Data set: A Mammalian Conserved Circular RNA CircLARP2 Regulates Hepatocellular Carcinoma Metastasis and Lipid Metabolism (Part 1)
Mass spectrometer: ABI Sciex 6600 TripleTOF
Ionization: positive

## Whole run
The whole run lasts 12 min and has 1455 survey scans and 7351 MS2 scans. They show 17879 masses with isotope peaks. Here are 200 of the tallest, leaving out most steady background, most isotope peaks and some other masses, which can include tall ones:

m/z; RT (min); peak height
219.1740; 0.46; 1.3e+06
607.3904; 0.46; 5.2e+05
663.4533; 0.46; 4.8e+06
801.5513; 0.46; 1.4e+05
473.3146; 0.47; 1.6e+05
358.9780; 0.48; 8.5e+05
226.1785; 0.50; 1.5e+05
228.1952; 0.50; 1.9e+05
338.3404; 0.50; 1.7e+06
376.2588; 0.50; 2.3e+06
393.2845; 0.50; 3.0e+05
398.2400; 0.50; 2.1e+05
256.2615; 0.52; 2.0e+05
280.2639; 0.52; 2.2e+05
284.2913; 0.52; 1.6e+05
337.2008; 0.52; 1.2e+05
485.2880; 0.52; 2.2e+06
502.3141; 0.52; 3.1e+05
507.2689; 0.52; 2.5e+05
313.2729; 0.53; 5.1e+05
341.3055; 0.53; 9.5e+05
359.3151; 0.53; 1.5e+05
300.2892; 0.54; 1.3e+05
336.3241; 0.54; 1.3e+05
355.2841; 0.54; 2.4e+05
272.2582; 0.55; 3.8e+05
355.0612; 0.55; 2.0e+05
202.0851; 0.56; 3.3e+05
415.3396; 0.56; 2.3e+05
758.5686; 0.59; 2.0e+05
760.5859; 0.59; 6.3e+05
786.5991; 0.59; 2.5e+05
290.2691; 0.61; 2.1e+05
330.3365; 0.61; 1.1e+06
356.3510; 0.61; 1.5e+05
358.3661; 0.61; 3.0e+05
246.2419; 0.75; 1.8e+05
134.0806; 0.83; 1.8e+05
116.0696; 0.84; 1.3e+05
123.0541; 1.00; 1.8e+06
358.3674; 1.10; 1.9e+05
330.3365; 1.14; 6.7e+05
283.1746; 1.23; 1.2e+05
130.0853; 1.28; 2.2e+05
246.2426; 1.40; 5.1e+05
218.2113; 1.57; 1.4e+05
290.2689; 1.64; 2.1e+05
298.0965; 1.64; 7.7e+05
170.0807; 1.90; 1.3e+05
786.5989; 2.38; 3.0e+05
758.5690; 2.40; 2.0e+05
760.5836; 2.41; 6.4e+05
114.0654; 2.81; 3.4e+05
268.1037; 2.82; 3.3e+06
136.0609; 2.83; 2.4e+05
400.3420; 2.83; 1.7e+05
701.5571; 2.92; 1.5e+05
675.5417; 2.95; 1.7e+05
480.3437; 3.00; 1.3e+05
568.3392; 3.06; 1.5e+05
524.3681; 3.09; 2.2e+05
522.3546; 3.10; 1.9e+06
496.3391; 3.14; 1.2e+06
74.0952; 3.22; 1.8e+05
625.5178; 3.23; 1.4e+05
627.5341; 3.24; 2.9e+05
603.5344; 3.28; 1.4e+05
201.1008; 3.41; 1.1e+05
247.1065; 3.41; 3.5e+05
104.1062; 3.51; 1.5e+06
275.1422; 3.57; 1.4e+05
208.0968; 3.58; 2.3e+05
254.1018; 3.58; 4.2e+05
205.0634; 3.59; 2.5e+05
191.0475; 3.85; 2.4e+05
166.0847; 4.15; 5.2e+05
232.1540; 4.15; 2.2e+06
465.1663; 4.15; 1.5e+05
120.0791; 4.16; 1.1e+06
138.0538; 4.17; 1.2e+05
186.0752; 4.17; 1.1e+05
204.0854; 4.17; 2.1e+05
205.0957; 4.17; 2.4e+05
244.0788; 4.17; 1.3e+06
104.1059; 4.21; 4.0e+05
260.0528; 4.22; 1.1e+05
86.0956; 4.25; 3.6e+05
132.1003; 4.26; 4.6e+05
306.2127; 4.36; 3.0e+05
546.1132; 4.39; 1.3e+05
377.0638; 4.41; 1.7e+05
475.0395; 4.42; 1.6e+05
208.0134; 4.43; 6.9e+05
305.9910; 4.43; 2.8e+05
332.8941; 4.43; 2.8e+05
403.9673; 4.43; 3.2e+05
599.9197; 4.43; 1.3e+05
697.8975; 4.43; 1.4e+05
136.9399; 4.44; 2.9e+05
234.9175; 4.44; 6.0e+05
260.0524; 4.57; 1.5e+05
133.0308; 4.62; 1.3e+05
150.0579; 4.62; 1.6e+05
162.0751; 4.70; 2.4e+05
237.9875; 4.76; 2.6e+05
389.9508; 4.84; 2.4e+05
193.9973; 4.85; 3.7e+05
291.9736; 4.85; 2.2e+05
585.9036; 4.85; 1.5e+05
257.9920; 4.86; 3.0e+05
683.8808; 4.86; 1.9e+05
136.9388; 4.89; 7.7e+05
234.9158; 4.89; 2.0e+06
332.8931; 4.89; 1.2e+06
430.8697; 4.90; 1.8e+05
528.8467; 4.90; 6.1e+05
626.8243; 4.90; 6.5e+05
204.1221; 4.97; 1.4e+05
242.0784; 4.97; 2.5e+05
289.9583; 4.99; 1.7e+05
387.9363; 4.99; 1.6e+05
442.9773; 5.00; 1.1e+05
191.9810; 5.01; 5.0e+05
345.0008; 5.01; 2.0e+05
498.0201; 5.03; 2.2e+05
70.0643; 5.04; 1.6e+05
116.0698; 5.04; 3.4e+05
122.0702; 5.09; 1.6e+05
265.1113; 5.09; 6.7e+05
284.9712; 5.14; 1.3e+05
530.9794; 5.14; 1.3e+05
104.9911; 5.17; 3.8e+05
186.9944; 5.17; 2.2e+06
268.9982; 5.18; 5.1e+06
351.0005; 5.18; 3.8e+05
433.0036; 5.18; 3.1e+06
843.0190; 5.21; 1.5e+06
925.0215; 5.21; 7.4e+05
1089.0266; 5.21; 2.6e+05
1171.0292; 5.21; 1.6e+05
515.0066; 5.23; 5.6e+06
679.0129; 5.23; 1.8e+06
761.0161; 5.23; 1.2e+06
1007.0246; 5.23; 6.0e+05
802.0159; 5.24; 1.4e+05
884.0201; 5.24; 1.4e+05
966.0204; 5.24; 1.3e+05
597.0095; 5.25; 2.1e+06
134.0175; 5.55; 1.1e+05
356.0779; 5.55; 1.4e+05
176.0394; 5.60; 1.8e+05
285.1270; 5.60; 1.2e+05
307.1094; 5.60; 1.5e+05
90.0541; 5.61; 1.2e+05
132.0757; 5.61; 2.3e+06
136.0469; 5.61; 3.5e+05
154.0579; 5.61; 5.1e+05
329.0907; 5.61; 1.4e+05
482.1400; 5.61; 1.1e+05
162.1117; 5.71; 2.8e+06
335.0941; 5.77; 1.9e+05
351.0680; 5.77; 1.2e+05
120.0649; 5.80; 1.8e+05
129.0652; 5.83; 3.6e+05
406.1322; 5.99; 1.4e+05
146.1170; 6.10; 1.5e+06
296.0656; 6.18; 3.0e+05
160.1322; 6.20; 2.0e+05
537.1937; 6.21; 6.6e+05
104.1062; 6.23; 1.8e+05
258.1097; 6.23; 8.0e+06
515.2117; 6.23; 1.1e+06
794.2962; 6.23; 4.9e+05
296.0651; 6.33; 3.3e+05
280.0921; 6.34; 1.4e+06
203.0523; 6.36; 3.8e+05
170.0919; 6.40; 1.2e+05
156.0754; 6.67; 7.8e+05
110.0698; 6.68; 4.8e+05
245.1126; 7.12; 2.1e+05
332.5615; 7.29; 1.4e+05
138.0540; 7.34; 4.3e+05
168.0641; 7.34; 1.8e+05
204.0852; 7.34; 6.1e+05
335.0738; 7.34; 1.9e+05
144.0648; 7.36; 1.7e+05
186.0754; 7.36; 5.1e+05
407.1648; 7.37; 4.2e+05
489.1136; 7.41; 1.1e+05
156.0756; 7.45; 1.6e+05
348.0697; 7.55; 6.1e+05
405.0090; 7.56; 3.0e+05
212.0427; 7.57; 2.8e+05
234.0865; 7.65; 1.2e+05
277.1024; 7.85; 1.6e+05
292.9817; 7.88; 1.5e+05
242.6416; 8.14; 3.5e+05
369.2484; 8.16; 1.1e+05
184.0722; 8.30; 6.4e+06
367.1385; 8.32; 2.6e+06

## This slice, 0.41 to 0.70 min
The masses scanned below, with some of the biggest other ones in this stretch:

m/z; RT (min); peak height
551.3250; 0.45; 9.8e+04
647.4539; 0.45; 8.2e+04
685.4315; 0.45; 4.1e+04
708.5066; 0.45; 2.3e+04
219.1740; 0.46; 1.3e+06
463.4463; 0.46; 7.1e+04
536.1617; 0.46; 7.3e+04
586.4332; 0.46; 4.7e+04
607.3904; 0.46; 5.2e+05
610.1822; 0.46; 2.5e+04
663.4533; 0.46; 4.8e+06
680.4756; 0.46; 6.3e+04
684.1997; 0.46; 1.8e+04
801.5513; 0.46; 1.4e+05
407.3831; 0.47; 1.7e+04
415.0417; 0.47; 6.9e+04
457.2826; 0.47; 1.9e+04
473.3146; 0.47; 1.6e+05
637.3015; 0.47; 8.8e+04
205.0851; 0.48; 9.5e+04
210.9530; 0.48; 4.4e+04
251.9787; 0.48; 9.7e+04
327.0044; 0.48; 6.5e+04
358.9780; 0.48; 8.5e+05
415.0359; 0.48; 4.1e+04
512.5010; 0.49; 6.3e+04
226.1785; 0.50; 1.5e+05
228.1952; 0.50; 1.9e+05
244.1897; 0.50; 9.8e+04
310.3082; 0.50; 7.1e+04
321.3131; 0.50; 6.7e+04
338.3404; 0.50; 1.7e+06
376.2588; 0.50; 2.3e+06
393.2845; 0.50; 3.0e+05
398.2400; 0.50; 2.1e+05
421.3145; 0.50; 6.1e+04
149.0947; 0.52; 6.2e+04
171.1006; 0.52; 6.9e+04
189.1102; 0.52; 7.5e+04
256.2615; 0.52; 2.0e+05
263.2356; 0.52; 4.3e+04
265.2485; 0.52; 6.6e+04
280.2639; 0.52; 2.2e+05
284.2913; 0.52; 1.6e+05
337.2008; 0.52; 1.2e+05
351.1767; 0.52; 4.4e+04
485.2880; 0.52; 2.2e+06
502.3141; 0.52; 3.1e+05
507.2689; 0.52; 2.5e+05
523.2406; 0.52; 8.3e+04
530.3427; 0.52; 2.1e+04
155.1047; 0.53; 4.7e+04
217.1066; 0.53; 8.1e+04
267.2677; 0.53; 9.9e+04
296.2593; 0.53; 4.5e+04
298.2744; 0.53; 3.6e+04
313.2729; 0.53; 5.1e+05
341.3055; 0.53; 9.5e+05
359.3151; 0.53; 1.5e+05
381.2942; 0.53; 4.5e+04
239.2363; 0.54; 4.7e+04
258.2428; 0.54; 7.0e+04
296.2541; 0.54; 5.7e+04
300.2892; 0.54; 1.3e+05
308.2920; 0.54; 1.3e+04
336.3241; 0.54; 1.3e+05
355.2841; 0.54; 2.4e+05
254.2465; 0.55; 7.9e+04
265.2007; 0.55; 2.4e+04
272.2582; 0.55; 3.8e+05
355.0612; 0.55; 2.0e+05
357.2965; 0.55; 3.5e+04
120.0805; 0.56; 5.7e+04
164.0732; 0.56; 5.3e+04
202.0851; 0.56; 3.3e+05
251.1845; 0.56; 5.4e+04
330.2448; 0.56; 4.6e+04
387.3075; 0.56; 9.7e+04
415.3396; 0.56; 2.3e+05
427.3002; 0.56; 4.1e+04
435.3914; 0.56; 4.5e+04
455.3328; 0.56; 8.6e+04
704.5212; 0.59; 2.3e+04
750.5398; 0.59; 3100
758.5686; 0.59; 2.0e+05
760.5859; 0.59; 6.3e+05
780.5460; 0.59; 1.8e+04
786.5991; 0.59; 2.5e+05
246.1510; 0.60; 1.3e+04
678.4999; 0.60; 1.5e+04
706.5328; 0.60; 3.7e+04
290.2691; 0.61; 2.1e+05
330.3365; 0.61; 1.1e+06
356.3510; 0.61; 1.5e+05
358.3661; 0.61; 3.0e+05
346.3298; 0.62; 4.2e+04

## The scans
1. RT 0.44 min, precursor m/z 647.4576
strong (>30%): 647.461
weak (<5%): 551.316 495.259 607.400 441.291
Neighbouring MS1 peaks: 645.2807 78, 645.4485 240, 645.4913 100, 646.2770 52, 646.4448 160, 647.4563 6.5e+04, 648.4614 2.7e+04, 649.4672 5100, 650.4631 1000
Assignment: Ion formula probably C42H64O3P+.

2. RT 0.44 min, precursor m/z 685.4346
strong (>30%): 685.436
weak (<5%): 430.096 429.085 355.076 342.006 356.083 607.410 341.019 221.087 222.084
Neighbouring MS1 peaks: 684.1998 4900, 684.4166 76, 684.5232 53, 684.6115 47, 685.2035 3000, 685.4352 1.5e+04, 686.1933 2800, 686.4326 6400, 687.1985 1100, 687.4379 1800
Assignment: Ion formula probably C42H63NaO4P+. This ion alone may not settle the call.

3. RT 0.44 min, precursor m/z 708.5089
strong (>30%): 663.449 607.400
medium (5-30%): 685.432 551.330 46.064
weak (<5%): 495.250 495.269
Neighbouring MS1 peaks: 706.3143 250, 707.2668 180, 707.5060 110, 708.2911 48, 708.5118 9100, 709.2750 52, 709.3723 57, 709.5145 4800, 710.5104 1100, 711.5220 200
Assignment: Mass differences fit C2H7N to 663.449. Small ions: 46.064 C2H8N+. No formula scored well. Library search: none.

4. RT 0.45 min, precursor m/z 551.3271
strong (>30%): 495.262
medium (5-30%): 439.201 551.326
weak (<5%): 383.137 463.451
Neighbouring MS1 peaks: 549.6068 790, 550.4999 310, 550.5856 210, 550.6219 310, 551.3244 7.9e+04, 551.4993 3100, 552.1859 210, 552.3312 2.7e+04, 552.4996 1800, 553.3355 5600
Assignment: Ion C34H48O4P+, likely [M+H]+ of C34H47O4P; structure open.
Candidates for C34H47O4P [M+H]+, with the chance of each:
  0.28 bis(2,4-ditert-butylphenyl) phenyl phosphate, CC(C)(C)c1ccc(OP(=O)(Oc2ccccc2)Oc2ccc(C(C)(C)C)cc2C(C)(C)C)c(C(C)(C)C)c1
  0.03 CC(C)(C)c1ccc(OP(=O)(Oc2ccc(C(C)(C)C)cc2)Oc2ccc(C(C)(C)C)cc2C(C)(C)C)cc1 (in silico)
  0.69 not listed
Peak assignments:
  m/z 383.137 C22H24O4P+
  m/z 439.201 C26H32O4P+
  m/z 495.262 C30H40O4P+ (loss of C4H8)
  m/z 551.326 precursor

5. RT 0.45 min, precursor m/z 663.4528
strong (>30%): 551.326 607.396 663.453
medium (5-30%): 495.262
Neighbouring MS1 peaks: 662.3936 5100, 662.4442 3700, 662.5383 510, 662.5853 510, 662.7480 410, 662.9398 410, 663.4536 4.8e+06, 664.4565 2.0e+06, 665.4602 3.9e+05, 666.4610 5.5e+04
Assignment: Comes out with scan 2, and together they fit one molecule, C42H63O4P, as [M+Na]+ there and [M+H]+ here. Likely Tris(2,4-di-tert-butylphenyl)phosphate, CC(C)(C)c1ccc(OP(=O)(Oc2ccc(C(C)(C)C)cc2C(C)(C)C)Oc2ccc(C(C)(C)C)cc2C(C)(C)C)c(C(C)(C)C)c1 (C42H63O4P, [M+H]+). Class: Organic phosphoric acids and derivatives.
Candidates for C42H63O4P [M+H]+, with the chance of each:
  0.78 Tris(2,4-di-tert-butylphenyl)phosphate, CC(C)(C)c1ccc(OP(=O)(Oc2ccc(C(C)(C)C)cc2C(C)(C)C)Oc2ccc(C(C)(C)C)cc2C(C)(C)C)c(C(C)(C)C)c1
  0.22 not listed
Peak assignments:
  m/z 495.262 C30H40O4P+
  m/z 551.326 C34H48O4P+
  m/z 663.453 precursor

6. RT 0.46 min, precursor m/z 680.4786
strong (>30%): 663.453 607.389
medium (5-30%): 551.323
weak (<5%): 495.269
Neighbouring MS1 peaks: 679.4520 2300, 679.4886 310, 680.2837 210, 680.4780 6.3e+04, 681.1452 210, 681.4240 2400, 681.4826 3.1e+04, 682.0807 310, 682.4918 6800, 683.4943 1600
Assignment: Elutes with scan 5, and together they fit one molecule, C42H63O4P, as [M+H]+ there and [M+NH4]+ here. Likely Tris(2,4-di-tert-butylphenyl)phosphate, CC(C)(C)c1ccc(OP(=O)(Oc2ccc(C(C)(C)C)cc2C(C)(C)C)Oc2ccc(C(C)(C)C)cc2C(C)(C)C)c(C(C)(C)C)c1 (C42H63O4P, [M+NH4]+). Class: Organic phosphoric acids and derivatives.
Candidates for C42H63O4P [M+NH4]+, with the chance of each:
  0.73 Tris(2,4-di-tert-butylphenyl)phosphate, CC(C)(C)c1ccc(OP(=O)(Oc2ccc(C(C)(C)C)cc2C(C)(C)C)Oc2ccc(C(C)(C)C)cc2C(C)(C)C)c(C(C)(C)C)c1
  0.04 tris(3,5-ditert-butylphenyl) phosphate, CC(C)(C)c1cc(OP(=O)(Oc2cc(C(C)(C)C)cc(C(C)(C)C)c2)Oc2cc(C(C)(C)C)cc(C(C)(C)C)c2)cc(C(C)(C)C)c1
  0.23 not listed
Peak assignments:
  m/z 551.323 C34H48O4P+
  m/z 607.389 C38H56O4P+ (loss of C4H11N)
  m/z 663.453 C42H64O4P+ (loss of NH3)

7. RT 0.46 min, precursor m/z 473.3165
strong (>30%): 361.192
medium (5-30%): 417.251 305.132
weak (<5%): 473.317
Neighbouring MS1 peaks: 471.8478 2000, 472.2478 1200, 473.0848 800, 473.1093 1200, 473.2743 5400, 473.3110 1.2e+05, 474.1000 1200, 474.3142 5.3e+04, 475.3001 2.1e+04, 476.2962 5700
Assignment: Ion formula probably C29H46O3P+. Class: Benzene and substituted derivatives.
Peak assignments:
  m/z 305.132 C17H22O3P+
  m/z 361.192 C21H30O3P+
  m/z 417.251 C25H38O3P+ (loss of C4H8)
  m/z 473.317 precursor

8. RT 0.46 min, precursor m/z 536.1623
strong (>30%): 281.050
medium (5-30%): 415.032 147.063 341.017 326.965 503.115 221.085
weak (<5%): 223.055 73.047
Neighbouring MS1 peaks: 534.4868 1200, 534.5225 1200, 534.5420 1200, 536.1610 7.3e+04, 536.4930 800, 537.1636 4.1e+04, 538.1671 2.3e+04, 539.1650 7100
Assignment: Reads as siloxane background ion.

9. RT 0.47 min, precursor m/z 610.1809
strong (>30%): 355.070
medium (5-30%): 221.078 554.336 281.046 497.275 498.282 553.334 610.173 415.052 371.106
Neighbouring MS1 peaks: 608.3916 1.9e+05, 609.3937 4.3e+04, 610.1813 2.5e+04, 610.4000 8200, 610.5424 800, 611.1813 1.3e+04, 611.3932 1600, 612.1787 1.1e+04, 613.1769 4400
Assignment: Reads as siloxane background ion. A better scan would help confirm this.

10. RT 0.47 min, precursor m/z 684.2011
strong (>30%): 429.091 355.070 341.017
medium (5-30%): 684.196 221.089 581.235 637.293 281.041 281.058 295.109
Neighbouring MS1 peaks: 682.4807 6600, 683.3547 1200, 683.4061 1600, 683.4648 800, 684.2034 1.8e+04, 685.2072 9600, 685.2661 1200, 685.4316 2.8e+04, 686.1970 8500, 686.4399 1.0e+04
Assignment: Reads as siloxane background ion.

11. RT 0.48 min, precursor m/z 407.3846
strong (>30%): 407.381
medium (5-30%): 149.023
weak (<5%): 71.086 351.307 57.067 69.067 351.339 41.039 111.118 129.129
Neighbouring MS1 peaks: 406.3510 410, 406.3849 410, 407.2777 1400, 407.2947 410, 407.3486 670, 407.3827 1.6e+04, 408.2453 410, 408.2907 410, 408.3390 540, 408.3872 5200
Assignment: Small ions: 111.118 C8H15+, 71.086 C5H11+, 41.039 C3H5+. No formula scored well. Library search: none.

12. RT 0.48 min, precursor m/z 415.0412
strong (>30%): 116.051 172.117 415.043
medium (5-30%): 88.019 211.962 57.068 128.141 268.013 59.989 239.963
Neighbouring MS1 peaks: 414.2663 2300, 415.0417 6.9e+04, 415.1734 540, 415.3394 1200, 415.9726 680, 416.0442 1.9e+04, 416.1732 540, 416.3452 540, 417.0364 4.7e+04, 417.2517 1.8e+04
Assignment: Mass differences fit C8H13NO5 to 211.962. Small ions: 57.068 C4H9+. No formula scored well. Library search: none.

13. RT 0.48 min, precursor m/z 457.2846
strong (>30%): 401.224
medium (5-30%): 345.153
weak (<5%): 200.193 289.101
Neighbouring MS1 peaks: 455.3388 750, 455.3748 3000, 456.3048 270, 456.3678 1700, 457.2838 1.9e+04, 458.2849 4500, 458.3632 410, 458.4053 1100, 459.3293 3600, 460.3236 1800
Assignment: Ion formula probably C28H42O3P+.
Candidates for C28H41O3P [M+H]+, with the chance of each:
  0.27 CC(C)(C)c1cc(C(C)(C)C)c2op(O)oc3c(C(C)(C)C)cc(C(C)(C)C)cc3c2c1
  0.73 not listed
Peak assignments:
  m/z 401.224 C24H34O3P+ (loss of C4H8)

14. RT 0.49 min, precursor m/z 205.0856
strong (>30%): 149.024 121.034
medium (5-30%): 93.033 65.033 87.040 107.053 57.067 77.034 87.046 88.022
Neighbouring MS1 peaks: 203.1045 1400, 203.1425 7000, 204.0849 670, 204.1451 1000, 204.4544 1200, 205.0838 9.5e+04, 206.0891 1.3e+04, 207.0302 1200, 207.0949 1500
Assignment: Ion formula C12H13O3+; adduct and structure open. A better scan would help confirm this. Much of the strong signal is not assigned to this ion.

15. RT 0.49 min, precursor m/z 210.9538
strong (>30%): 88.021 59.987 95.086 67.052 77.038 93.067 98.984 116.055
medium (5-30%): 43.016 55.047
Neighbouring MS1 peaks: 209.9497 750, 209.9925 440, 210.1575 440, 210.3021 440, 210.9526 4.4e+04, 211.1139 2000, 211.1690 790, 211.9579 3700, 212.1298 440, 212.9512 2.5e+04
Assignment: No formula scored well. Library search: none.

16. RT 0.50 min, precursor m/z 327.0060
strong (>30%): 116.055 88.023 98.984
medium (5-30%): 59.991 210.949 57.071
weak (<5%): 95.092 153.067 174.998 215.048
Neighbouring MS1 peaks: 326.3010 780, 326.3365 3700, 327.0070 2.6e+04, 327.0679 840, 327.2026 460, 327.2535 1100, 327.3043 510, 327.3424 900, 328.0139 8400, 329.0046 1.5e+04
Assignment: Ion formula probably C9H19Cl3O4P+. The call may need more than this one scan. Much of the strong signal is not assigned to this ion.

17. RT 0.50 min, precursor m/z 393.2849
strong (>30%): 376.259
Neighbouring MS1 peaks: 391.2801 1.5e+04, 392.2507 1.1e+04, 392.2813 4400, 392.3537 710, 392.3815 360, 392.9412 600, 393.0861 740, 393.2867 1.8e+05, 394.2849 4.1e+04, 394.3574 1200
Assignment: Tentatively CC(C)(C)C(=O)Nc1cc(NC(=O)C(C)(C)C)cc(NC(=O)C(C)(C)C)c1 (C21H33N3O3, [M+NH4]+). Class: Benzene and substituted derivatives.
Candidates for C21H33N3O3 [M+NH4]+, with the chance of each:
  0.60 CC(C)(C)C(=O)Nc1cc(NC(=O)C(C)(C)C)cc(NC(=O)C(C)(C)C)c1
  0.40 not listed
Peak assignments:
  m/z 376.259 C21H34N3O3+ (loss of NH3)

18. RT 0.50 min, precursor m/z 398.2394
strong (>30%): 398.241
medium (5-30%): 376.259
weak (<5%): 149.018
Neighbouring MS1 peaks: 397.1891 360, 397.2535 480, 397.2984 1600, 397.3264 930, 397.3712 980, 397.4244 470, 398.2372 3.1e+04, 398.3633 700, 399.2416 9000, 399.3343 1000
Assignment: Appears at about the same time as scan 17, and the two masses fit one molecule, C21H33N3O3, as [M+NH4]+ there and [M+Na]+ here. So this ion is probably C21H33N3NaO3+.

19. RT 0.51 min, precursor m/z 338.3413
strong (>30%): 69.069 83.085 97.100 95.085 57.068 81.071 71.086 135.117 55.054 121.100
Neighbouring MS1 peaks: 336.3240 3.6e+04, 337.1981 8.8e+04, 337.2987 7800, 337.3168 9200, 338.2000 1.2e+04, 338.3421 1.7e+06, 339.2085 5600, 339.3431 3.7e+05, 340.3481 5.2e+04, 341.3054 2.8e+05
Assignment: Ion C22H44NO+, likely [M+H]+ of C22H43NO; structure open. Class: Fatty Acyls.
Peak assignments:
  m/z 55.054 C4H7+
  m/z 57.068 C4H9+
  m/z 69.069 C5H9+
  m/z 71.086 C5H11+
  m/z 81.071 C6H9+
  m/z 83.085 C6H11+
  m/z 95.085 C7H11+
  m/z 97.100 C7H13+
  m/z 121.100 C9H13+
  m/z 135.117 C10H15+

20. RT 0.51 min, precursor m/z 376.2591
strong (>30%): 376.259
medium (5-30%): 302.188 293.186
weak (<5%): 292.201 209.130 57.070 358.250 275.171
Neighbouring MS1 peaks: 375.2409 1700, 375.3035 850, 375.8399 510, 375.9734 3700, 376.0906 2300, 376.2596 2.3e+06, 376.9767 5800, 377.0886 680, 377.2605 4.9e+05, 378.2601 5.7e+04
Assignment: Appears at about the same time as scan 17, and together they fit one molecule, C21H33N3O3, as [M+NH4]+ there and [M+H]+ here. Likely CC(C)(C)C(=O)Nc1cc(NC(=O)C(C)(C)C)cc(NC(=O)C(C)(C)C)c1 (C21H33N3O3, [M+H]+). Class: Benzene and substituted derivatives.
Candidates for C21H33N3O3 [M+H]+, with the chance of each:
  0.76 CC(C)(C)C(=O)Nc1cc(NC(=O)C(C)(C)C)cc(NC(=O)C(C)(C)C)c1
  0.24 not listed
Peak assignments:
  m/z 57.070 C4H9+ from *C(C)(C)C
  m/z 292.201 C16H26N3O2+ from *Nc1cc(NC(=O)C(C)(C)C)cc(NC(=O)C(C)(C)C)c1
  m/z 293.186 C16H25N2O3+ (loss of C5H9N)
  m/z 302.188 C17H24N3O2+ (loss of C4H10O)
  m/z 358.250 C21H32N3O2+ (loss of H2O)
  m/z 376.259 precursor

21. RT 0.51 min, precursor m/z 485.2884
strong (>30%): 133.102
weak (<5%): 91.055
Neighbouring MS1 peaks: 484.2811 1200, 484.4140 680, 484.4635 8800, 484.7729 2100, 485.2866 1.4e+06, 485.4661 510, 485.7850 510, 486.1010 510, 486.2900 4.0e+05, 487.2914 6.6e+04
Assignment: Likely CCCc1ccc(C2OC(C(O)CO)C3OC(c4ccc(CCC)cc4)OC(CCC)C3O2)cc1 (C29H40O6, [M+H]+). Class: Benzene and substituted derivatives.
Candidates for C29H40O6 [M+H]+, with the chance of each:
  0.86 CCCc1ccc(C2OC(C(O)CO)C3OC(c4ccc(CCC)cc4)OC(CCC)C3O2)cc1
  0.14 not listed
Peak assignments:
  m/z 91.055 C7H7+ benzyl/tropylium
  m/z 133.102 C10H13+

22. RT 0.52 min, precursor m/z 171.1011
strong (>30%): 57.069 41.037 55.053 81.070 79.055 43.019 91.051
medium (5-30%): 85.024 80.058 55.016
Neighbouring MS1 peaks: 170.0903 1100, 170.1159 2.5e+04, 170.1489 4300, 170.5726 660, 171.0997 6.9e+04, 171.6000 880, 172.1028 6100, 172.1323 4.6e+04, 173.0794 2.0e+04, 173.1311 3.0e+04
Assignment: Ion C9H15O3+, likely [M+H-H2O]+ of C9H16O4; structure open. This ion alone may not settle the call.
Peak assignments:
  m/z 41.037 C3H5+
  m/z 55.016 C3H3O+
  m/z 55.053 C4H7+
  m/z 57.069 C4H9+
  m/z 79.055 C6H7+ (loss of C3H8O3)
  m/z 81.070 C6H9+ (loss of C3H6O3)

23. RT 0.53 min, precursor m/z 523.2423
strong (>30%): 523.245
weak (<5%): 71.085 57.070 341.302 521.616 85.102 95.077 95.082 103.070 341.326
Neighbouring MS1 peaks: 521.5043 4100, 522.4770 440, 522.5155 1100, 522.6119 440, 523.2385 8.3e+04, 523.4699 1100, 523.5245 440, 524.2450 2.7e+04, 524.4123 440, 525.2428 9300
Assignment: Appears at about the same time as scan 21, and together they fit one molecule, C29H40O6, as [M+H]+ there and [M+K]+ here. So this ion is probably C29H40KO6+.

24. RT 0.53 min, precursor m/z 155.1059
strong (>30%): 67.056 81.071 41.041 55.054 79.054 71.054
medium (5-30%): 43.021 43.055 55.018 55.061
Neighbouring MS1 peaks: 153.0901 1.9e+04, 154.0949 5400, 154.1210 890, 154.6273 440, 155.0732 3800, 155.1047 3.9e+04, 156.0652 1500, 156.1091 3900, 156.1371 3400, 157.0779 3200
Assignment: Ion formula probably C9H15O2+. The call may need more than this one scan. Much of the strong signal is not assigned to this ion.

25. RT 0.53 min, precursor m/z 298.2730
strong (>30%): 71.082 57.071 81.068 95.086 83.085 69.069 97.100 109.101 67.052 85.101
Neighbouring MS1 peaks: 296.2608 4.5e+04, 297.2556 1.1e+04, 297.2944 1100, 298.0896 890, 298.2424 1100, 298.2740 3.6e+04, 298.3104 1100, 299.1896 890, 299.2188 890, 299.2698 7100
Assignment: Ion formula C18H36NO2+; adduct and structure open.
Peak assignments:
  m/z 57.071 C4H9+
  m/z 69.069 C5H9+
  m/z 81.068 C6H9+
  m/z 83.085 C6H11+
  m/z 85.101 C6H13+
  m/z 95.086 C7H11+
  m/z 97.100 C7H13+
  m/z 109.101 C8H13+

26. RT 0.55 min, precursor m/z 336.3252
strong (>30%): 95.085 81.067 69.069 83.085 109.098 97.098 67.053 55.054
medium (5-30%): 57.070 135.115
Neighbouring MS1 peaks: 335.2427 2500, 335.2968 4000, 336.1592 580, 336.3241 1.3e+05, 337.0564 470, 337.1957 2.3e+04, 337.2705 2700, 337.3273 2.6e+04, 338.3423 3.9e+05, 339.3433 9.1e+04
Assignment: Ion formula C22H42NO+; adduct and structure open.
Peak assignments:
  m/z 55.054 C4H7+
  m/z 57.070 C4H9+
  m/z 67.053 C5H7+
  m/z 69.069 C5H9+
  m/z 83.085 C6H11+
  m/z 95.085 C7H11+
  m/z 135.115 C10H15+

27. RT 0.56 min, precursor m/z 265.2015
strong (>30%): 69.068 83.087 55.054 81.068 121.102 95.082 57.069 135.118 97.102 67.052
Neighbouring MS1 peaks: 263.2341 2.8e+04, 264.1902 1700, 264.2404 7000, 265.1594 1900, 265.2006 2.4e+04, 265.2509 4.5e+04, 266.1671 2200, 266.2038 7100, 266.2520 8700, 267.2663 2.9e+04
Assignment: Small ions: 57.069 C4H9+, 55.054 C4H7+. No formula scored well. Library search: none. The spectrum may be mixed.

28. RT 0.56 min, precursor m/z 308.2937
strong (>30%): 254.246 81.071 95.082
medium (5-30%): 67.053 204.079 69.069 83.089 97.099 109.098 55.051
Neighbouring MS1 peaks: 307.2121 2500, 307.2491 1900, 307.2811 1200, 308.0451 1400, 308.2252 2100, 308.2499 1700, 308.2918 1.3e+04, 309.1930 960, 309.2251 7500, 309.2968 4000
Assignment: Ion formula C20H38NO+; adduct and structure open. This ion alone may not settle the call. Much of the strong signal is not assigned to this ion.

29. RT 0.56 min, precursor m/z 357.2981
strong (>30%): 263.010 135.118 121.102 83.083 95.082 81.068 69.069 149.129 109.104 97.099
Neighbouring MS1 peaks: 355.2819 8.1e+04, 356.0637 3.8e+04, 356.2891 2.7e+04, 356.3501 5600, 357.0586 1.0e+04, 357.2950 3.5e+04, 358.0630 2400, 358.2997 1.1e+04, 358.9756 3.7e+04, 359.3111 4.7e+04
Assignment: Ion formula probably C21H41O4+. This ion alone may not settle the call. Much of the strong signal is not assigned to this ion.

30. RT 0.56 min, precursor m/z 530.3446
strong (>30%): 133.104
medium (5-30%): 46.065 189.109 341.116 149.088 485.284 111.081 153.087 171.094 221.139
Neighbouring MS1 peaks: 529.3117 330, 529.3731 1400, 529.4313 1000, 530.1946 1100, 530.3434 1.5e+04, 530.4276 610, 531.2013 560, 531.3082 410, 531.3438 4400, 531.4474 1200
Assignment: Mass differences fit C2H7N to 485.284. Small ions: 46.065 C2H8N+. No formula scored well. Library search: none.

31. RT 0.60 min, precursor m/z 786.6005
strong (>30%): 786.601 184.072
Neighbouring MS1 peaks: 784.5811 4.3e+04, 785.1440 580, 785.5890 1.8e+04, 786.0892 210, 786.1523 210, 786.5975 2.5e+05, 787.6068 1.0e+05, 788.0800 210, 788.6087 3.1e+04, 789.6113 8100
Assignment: Ion formula C44H85NO8P+; adduct and structure open. Class: Glycerophospholipids.
Peak assignments:
  m/z 184.072 C5H15NO4P+
  m/z 786.601 precursor

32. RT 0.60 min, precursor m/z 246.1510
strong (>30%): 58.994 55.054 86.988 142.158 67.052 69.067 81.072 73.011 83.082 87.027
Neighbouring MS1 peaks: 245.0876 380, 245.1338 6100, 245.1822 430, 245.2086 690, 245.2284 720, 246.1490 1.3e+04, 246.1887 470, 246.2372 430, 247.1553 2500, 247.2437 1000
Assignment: Ion formula probably C12H24NO2S+.

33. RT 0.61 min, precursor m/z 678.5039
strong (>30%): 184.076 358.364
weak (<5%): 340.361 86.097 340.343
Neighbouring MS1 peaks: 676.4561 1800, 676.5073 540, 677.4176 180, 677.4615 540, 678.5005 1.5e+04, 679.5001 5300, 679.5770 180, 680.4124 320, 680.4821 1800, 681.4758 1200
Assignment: Likely the lipid PC 28:0 (C36H72NO8P, [M+H]+).
Peak assignments:
  m/z 184.076 C12H10NO+
  m/z 358.364 C22H48NO2+

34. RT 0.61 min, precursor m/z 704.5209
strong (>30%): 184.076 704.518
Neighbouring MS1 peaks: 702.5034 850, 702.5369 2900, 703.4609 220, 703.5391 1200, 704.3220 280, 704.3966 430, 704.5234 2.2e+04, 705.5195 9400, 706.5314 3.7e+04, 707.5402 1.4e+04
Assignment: Ion C38H75NO8P+, likely [M+H]+ of C38H74NO8P; structure open. Class: Glycerophospholipids.
Peak assignments:
  m/z 184.076 C12H10NO+
  m/z 704.518 precursor

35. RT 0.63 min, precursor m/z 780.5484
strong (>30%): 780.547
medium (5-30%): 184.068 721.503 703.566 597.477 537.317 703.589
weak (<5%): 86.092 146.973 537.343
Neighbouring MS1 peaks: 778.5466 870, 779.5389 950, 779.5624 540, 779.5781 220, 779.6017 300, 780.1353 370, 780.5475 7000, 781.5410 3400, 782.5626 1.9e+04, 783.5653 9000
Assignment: Ion formula probably C44H79NO8P+. A better scan would help confirm this.

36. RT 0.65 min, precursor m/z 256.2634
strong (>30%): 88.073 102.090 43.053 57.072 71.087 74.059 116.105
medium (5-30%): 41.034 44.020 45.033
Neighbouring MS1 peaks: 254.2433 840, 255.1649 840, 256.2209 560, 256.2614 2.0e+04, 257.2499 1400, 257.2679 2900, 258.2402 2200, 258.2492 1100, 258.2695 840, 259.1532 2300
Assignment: Small ions: 74.059 C3H8NO+, 71.087 C5H11+, 45.033 C2H5O+, 43.053 C3H7+. No formula scored well. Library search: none.

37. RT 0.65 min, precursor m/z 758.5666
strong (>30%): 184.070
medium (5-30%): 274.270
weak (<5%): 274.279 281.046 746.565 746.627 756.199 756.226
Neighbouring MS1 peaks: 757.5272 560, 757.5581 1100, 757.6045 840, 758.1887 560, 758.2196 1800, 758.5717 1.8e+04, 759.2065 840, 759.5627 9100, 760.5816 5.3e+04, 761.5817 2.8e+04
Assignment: Ion formula C42H81NO8P+; adduct and structure open.

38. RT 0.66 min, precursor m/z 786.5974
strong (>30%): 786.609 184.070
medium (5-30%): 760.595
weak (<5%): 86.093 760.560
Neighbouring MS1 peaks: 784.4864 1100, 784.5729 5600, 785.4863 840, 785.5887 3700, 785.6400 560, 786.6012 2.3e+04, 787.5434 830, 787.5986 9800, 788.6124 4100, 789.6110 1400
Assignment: Ion formula C44H85NO8P+; adduct and structure open. A better scan would help confirm this.

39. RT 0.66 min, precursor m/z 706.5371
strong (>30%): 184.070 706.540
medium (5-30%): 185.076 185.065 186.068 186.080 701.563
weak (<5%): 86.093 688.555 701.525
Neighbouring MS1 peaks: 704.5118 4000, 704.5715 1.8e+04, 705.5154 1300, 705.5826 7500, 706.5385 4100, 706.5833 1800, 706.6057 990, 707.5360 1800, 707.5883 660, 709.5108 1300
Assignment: Ion formula probably C38H77NO8P+. A better scan would help confirm this.

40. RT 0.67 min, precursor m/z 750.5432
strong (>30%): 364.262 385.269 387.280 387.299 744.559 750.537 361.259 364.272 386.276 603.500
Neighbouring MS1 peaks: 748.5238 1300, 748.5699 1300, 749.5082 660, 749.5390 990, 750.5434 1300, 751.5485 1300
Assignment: Ion formula probably C43H77NO7P+.
Peak assignments:
  m/z 385.269 C18H42O6P+
  m/z 387.299 C22H44O3P+
  m/z 750.537 precursor

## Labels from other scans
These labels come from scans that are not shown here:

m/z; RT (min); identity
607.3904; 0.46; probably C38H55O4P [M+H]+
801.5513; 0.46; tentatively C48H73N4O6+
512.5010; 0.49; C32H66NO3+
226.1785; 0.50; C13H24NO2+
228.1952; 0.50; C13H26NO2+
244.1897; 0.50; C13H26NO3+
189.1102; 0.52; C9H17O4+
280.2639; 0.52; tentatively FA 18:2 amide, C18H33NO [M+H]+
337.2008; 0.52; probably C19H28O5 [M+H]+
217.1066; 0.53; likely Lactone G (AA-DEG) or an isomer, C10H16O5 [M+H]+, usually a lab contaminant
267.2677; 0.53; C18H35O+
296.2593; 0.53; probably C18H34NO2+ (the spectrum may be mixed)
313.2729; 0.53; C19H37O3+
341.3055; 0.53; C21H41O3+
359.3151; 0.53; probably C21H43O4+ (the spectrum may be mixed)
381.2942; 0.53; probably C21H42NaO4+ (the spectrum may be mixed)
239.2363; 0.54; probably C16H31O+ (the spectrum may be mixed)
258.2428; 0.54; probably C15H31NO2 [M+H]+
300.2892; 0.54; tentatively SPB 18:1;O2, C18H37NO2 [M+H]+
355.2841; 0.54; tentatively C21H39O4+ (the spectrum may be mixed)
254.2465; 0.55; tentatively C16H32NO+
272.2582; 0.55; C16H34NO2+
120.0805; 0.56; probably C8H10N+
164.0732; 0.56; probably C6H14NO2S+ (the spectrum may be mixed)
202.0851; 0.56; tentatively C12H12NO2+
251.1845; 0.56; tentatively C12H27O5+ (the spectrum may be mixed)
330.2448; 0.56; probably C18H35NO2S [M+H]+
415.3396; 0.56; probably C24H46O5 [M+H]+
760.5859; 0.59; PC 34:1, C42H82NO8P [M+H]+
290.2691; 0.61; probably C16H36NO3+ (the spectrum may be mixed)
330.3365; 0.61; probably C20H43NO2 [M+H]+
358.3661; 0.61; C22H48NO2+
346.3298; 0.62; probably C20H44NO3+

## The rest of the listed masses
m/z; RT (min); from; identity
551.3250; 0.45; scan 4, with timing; C34H48O4P+, probably an in-source fragment of the molecule that gives 663.4533 (likely Tris(2,4-di-tert-butylphenyl)phosphate), usually a lab contaminant
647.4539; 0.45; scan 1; tentatively C42H64O3P+
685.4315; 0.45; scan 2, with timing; probably [M+Na]+ of the molecule that gives 663.4533 (likely Tris(2,4-di-tert-butylphenyl)phosphate), usually a lab contaminant
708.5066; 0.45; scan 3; no label
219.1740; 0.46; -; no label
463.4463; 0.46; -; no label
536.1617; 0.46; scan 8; probably a siloxane background ion
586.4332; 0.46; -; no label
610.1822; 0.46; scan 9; probably a siloxane background ion
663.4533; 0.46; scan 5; likely Tris(2,4-di-tert-butylphenyl)phosphate, C42H63O4P [M+H]+, usually a lab contaminant
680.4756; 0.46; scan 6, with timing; probably [M+NH4]+ of the molecule that gives 663.4533 (likely Tris(2,4-di-tert-butylphenyl)phosphate), usually a lab contaminant
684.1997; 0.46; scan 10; probably a siloxane background ion
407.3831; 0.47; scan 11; no label
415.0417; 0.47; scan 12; no label
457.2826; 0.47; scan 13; tentatively C28H42O3P+
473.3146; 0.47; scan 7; tentatively C29H46O3P+
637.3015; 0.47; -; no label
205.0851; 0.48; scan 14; probably C12H13O3+ (the spectrum may be mixed)
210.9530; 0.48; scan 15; no label
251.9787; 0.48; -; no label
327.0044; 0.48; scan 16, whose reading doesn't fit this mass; no label
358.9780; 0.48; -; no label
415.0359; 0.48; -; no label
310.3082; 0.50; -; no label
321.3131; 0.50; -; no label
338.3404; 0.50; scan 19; probably C22H43NO [M+H]+
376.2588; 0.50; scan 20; likely CC(C)(C)C(=O)Nc1cc(NC(=O)C(C)(C)C)cc(NC(=O)C(C)(C)C)c1, C21H33N3O3 [M+H]+, usually a lab contaminant
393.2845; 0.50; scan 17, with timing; probably [M+NH4]+ of the molecule that gives 376.2588 (C21H33N3O3), usually a lab contaminant
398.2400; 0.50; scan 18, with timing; probably [M+Na]+ of the molecule that gives 376.2588 (C21H33N3O3), usually a lab contaminant
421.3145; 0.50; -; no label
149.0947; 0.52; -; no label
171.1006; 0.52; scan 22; probably C9H16O4 [M+H-H2O]+
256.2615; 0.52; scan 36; no label
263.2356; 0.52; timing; probably [M+H-NH3]+ of the molecule that gives 280.2639 (tentatively FA 18:2 amide)
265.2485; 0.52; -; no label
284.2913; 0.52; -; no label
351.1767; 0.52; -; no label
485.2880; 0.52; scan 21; likely CCCc1ccc(C2OC(C(O)CO)C3OC(c4ccc(CCC)cc4)OC(CCC)C3O2)cc1, C29H40O6 [M+H]+
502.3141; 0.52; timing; probably [M+NH4]+ of the molecule that gives 485.2880 (C29H40O6)
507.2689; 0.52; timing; probably [M+Na]+ of the molecule that gives 485.2880 (C29H40O6)
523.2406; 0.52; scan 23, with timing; probably [M+K]+ of the molecule that gives 485.2880 (C29H40O6)
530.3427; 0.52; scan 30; no label
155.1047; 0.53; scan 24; tentatively C9H15O2+ (the spectrum may be mixed)
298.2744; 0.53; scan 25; C18H36NO2+
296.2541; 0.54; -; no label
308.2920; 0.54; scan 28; probably C20H38NO+ (the spectrum may be mixed)
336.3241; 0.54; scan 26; C22H42NO+
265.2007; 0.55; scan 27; no label
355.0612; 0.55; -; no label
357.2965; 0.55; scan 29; tentatively C21H41O4+ (the spectrum may be mixed)
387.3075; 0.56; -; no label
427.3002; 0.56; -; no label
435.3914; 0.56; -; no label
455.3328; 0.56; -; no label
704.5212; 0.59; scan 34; probably C38H74NO8P [M+H]+
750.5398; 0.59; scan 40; tentatively C43H77NO7P+
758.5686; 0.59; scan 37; probably C42H81NO8P+
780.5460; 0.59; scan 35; tentatively C44H79NO8P+
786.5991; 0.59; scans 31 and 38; C44H85NO8P+
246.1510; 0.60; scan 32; tentatively C12H24NO2S+
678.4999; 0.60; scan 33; likely PC 28:0, C36H72NO8P [M+H]+
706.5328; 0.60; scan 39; tentatively C38H77NO8P+
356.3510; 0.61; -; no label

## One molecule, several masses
- At 0.46 min, 4 masses probably come from one molecule, likely Tris(2,4-di-tert-butylphenyl)phosphate (C42H63O4P), usually a lab contaminant: 663.4533 [M+H]+, 685.4315 [M+Na]+, 680.4756 [M+NH4]+ and 551.3250 fragment.
- At 0.50 min, 3 masses probably come from one molecule, likely CC(C)(C)C(=O)Nc1cc(NC(=O)C(C)(C)C)cc(NC(=O)C(C)(C)C)c1 (C21H33N3O3), usually a lab contaminant: 376.2588 [M+H]+, 398.2400 [M+Na]+ and 393.2845 [M+NH4]+.
- At 0.52 min, 4 masses probably come from one molecule, likely CCCc1ccc(C2OC(C(O)CO)C3OC(c4ccc(CCC)cc4)OC(CCC)C3O2)cc1 (C29H40O6): 485.2880 [M+H]+, 507.2689 [M+Na]+, 502.3141 [M+NH4]+ and 523.2406 [M+K]+.
- At 0.52 min, 2 masses probably come from one molecule, tentatively FA 18:2 amide (C18H33NO): 280.2639 [M+H]+ and 263.2356 [M+H-NH3]+.